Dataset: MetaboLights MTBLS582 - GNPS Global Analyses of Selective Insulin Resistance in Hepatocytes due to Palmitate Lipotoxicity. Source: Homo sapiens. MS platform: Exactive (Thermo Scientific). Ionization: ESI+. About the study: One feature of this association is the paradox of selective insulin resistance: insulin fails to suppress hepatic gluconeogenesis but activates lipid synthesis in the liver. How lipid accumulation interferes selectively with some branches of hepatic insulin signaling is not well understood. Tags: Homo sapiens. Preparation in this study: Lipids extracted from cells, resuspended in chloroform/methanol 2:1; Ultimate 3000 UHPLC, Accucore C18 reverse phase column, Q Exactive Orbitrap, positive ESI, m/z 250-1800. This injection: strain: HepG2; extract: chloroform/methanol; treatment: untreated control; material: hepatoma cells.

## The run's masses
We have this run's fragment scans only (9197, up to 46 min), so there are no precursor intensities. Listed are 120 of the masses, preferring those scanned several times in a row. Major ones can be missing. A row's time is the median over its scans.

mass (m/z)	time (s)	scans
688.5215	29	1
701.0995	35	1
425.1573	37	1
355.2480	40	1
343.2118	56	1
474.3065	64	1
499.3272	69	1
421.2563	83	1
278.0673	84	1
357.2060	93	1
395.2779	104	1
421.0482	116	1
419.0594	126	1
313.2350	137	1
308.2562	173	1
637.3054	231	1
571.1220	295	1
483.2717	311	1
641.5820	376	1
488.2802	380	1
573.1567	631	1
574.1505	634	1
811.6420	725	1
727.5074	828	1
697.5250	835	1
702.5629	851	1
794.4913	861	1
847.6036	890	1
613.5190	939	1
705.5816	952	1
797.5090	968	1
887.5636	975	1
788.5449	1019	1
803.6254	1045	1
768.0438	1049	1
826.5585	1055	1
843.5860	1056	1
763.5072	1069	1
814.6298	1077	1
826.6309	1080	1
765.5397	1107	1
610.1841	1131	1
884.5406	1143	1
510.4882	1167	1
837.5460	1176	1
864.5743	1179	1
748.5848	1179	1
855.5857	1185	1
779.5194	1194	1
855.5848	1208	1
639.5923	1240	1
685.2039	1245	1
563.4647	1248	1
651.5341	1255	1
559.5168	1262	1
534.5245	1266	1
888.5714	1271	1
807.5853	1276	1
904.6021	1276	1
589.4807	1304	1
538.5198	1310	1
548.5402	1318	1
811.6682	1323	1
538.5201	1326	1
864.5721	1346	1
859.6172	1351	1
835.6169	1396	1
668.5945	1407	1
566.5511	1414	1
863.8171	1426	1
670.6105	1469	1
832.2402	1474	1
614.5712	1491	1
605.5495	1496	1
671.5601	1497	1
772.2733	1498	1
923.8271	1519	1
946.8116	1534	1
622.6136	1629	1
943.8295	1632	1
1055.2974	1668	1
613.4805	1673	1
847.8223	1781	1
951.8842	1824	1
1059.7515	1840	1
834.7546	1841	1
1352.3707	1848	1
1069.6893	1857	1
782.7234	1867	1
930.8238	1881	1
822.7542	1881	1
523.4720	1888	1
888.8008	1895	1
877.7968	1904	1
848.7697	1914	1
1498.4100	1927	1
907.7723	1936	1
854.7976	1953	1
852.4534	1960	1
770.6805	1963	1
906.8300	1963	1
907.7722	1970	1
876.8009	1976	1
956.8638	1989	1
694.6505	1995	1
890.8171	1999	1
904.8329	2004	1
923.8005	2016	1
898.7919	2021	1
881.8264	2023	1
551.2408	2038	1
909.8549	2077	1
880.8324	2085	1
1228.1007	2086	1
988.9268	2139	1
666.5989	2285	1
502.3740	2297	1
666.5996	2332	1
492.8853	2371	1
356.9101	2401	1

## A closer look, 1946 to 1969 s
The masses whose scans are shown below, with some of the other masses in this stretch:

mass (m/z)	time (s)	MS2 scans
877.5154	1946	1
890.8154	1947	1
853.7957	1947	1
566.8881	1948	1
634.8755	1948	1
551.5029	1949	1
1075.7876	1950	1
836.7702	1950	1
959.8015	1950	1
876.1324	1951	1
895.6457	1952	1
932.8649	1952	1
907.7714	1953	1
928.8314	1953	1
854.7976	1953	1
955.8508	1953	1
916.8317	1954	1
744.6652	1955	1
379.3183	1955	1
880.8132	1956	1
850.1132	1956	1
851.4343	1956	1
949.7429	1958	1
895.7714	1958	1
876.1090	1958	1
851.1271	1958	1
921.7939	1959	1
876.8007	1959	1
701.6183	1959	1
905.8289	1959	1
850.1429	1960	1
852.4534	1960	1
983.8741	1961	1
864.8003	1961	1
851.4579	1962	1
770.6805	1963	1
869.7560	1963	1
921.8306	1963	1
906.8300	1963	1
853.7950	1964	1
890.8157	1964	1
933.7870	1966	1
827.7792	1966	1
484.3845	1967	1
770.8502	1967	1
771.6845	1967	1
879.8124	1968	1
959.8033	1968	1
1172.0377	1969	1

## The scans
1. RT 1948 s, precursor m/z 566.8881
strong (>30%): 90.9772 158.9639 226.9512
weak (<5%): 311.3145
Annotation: Likely salt cluster ion. Confidence 0.80.

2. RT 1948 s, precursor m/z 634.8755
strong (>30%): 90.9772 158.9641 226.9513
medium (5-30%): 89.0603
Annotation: Likely salt cluster ion. Confidence 0.80.

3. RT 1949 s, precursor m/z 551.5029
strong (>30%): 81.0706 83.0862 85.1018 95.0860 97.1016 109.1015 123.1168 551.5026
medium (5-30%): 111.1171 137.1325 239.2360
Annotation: Composition C35H67O4+; not identified further. Confidence 1.00.
Annotated peaks:
m/z 551.5026 precursor
m/z 137.1325 C10H17+
m/z 123.1168 C9H15+
m/z 111.1171 C8H15+
m/z 109.1015 C8H13+
m/z 97.1016 C7H13+
m/z 95.0860 C7H11+
m/z 85.1018 C6H13+
m/z 83.0862 C6H11+
m/z 81.0706 C6H9+

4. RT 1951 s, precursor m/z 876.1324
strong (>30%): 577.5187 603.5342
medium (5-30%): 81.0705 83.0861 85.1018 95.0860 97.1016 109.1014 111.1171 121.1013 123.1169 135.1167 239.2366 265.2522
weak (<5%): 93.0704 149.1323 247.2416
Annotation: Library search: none. No formula scored well. Fragments with one fitting formula: 123.1169 C9H15+, 121.1013 C9H13+, 111.1171 C8H15+, 109.1014 C8H13+, 97.1016 C7H13+, 95.0860 C7H11+, 85.1018 C6H13+, 83.0861 C6H11+, 81.0705 C6H9+.

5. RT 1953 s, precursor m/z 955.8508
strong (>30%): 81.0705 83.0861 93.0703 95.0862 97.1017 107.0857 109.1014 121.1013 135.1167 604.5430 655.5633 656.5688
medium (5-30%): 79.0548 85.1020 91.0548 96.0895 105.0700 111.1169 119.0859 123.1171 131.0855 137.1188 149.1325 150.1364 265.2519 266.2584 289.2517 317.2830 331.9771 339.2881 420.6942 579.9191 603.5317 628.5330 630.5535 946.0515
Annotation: Best ion formula, uncertain: C61H112NO6+.

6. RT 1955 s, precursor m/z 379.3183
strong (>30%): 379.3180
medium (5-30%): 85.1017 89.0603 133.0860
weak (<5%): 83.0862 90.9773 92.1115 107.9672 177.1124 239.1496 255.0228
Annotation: Best ion formula, uncertain: C22H44NaO3+. Confidence 0.59.
Annotated peaks:
m/z 379.3180 precursor
m/z 85.1017 C6H13+
m/z 83.0862 C6H11+

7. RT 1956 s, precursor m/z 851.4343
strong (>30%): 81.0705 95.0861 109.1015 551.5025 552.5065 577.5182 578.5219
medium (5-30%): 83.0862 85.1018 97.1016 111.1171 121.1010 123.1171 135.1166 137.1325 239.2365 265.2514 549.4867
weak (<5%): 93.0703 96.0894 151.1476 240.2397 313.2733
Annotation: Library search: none. No formula scored well. Fragments with one fitting formula: 137.1325 C10H17+, 123.1171 C9H15+, 111.1171 C8H15+, 109.1015 C8H13+, 97.1016 C7H13+, 95.0861 C7H11+, 85.1018 C6H13+, 83.0862 C6H11+, 81.0705 C6H9+.

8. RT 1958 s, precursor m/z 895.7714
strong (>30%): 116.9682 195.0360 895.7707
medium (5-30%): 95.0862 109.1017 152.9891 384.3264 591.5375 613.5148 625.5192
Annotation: Best ion formula, uncertain: C56H104NaO6+. Another ion of the same compound would help confirm this. Much of the strong signal is not assigned to this ion.

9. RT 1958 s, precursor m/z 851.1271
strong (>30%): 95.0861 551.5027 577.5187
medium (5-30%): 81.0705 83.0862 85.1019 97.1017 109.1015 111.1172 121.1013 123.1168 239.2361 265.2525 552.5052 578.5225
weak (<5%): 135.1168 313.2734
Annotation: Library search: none. No formula scored well. Fragments with one fitting formula: 123.1168 C9H15+, 121.1013 C9H13+, 111.1172 C8H15+, 109.1015 C8H13+, 97.1017 C7H13+, 95.0861 C7H11+, 85.1019 C6H13+, 83.0862 C6H11+, 81.0705 C6H9+.

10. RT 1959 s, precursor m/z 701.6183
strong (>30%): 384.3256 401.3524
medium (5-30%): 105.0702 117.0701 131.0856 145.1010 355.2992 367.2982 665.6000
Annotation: Best ion formula, uncertain: C44H81N2O4+. Confidence 0.67.
Annotated peaks:
m/z 665.6000 C44H77N2O2+ (loss of 2 H2O)
m/z 145.1010 C11H13+
m/z 131.0856 C10H11+
m/z 117.0701 C9H9+
m/z 105.0702 C8H9+
Ranked candidates for C44H80N2O4 [M+H]+:
0.42 CCCCCCC(O)CCCCCCCCCCC(=O)NCc1cccc(CNC(=O)CCCCCCCCCCC(O)CCCCCC)c1
0.58 none of these

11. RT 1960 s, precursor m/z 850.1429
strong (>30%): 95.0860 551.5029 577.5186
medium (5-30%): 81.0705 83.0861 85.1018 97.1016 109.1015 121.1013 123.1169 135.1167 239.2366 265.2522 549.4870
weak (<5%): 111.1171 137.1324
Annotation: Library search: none. No formula scored well. Fragments with one fitting formula: 123.1169 C9H15+, 121.1013 C9H13+, 109.1015 C8H13+, 97.1016 C7H13+, 95.0860 C7H11+, 85.1018 C6H13+, 83.0861 C6H11+, 81.0705 C6H9+.

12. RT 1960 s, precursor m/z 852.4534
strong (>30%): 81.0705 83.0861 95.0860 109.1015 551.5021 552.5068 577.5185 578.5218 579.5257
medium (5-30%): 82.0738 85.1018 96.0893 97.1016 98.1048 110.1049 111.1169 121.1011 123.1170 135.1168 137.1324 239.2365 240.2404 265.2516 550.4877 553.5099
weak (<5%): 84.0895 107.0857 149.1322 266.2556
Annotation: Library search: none. No formula scored well. Fragments with one fitting formula: 135.1168 C10H15+, 123.1170 C9H15+, 121.1011 C9H13+, 111.1169 C8H15+, 109.1015 C8H13+, 97.1016 C7H13+, 95.0860 C7H11+, 85.1018 C6H13+, 83.0861 C6H11+, 81.0705 C6H9+.

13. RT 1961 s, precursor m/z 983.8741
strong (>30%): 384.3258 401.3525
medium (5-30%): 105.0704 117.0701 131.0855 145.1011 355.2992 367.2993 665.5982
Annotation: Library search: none. No formula scored well. Fragments with one fitting formula: 117.0701 C9H9+, 105.0704 C8H9+.

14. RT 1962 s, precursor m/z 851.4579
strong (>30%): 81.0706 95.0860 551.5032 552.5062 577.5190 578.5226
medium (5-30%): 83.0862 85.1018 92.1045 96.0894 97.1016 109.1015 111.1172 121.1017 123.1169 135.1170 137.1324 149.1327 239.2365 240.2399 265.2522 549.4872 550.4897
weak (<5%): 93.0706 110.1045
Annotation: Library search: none. No formula scored well. Fragments with one fitting formula: 149.1327 C11H17+, 135.1170 C10H15+, 123.1169 C9H15+, 121.1017 C9H13+, 111.1172 C8H15+, 109.1015 C8H13+, 97.1016 C7H13+, 95.0860 C7H11+, 85.1018 C6H13+, 83.0862 C6H11+, 81.0706 C6H9+.

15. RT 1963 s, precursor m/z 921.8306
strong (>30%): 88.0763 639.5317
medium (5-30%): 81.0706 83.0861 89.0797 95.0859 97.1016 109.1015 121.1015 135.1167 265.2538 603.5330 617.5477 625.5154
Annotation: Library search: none. No formula scored well. Fragments with one fitting formula: 121.1015 C9H13+, 109.1015 C8H13+, 97.1016 C7H13+, 95.0859 C7H11+, 88.0763 C4H10NO+, 83.0861 C6H11+, 81.0706 C6H9+.

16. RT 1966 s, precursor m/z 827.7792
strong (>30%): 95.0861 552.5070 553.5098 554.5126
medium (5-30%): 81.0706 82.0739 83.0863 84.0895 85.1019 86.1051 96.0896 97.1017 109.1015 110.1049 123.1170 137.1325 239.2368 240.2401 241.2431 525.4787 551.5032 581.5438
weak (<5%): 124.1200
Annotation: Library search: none. No formula scored well. Fragments with one fitting formula: 137.1325 C10H17+, 123.1170 C9H15+, 109.1015 C8H13+, 97.1017 C7H13+, 95.0861 C7H11+, 85.1019 C6H13+, 83.0863 C6H11+, 81.0706 C6H9+.

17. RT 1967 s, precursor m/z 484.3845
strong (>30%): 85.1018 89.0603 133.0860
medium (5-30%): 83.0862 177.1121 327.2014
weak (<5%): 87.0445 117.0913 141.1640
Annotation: Tentatively CCCCCCCCCCOCCOCCOCCOCCOCCOCCOCCO or a related isomer (C24H50O8, [M+NH4]+). Confidence 0.54.
Annotated peaks:
m/z 177.1121 C8H17O4+
m/z 141.1640 C10H21+
m/z 133.0860 C6H13O3+
m/z 117.0913 C6H13O2+
m/z 89.0603 C4H9O2+
m/z 87.0445 C4H7O2+
m/z 85.1018 C6H13+
m/z 83.0862 C6H11+

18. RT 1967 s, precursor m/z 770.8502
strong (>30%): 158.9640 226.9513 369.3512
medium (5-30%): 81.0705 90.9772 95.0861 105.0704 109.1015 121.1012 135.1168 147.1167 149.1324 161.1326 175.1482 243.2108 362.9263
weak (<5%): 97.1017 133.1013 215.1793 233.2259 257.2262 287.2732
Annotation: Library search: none. No formula scored well. Fragments with one fitting formula: 161.1326 C12H17+, 135.1168 C10H15+, 121.1012 C9H13+, 109.1015 C8H13+, 105.0704 C8H9+, 95.0861 C7H11+, 81.0705 C6H9+.

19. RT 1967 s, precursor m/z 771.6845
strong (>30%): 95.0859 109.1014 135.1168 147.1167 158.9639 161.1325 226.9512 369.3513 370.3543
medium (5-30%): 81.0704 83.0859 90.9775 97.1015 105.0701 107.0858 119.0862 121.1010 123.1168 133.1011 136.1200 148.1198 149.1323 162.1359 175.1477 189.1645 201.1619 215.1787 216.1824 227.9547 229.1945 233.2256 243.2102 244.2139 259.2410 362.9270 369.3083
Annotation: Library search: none. No formula scored well. Fragments with one fitting formula: 135.1168 C10H15+, 133.1011 C10H13+, 123.1168 C9H15+, 119.0862 C9H11+, 109.1014 C8H13+, 107.0858 C8H11+, 105.0701 C8H9+, 97.1015 C7H13+, 95.0859 C7H11+, 83.0859 C6H11+, 81.0704 C6H9+.

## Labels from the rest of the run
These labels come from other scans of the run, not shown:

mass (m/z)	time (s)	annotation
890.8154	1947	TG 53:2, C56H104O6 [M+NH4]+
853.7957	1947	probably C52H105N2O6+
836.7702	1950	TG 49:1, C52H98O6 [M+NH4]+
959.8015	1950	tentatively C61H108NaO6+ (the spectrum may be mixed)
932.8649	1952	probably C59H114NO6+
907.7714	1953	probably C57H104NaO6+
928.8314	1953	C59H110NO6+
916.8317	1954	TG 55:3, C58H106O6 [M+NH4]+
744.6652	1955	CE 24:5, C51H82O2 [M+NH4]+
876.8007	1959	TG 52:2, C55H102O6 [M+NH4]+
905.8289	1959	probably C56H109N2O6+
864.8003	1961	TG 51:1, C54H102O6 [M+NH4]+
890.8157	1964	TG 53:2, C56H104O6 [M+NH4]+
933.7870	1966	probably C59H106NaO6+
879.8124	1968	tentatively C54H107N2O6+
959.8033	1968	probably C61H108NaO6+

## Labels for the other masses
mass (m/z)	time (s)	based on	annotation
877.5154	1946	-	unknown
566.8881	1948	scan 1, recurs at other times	probably a salt cluster ion (perhaps background, or a peak's tail)
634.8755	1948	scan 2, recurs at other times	probably a salt cluster ion (perhaps background, or a peak's tail)
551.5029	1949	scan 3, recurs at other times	C35H67O4+ (perhaps background, or a peak's tail)
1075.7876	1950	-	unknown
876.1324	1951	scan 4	unknown
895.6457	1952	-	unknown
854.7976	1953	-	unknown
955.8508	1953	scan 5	perhaps an isotope peak of C61H112NO6+
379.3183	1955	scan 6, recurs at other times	tentatively C22H44NaO3+ (perhaps background, or a peak's tail)
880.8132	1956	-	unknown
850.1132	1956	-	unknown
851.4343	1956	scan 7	unknown
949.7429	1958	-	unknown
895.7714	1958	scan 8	tentatively C56H104NaO6+ (the spectrum may be mixed)
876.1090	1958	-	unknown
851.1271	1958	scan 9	unknown
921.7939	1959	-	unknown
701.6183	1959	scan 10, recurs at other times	tentatively C44H81N2O4+ (perhaps background, or a peak's tail)
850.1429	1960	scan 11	unknown
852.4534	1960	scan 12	unknown
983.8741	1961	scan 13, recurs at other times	unknown (perhaps background, or a peak's tail)
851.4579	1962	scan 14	unknown
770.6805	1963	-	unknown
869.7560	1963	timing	probably [M+Na]+ of the molecule that gives 864.8003 (TG 51:1)
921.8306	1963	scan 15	unknown
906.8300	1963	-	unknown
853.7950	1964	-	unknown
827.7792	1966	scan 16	unknown
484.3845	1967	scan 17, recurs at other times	tentatively CCCCCCCCCCOCCOCCOCCOCCOCCOCCOCCO or an isomer, C24H50O8 [M+NH4]+, usually a lab contaminant (perhaps background, or a peak's tail)
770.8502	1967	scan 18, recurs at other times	unknown (perhaps background, or a peak's tail)
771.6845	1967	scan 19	unknown
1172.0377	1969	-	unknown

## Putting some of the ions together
- At 1961 s, 2 masses probably come from one molecule, TG 51:1 (C54H102O6): 864.8003 [M+NH4]+ and 869.7560 [M+Na]+.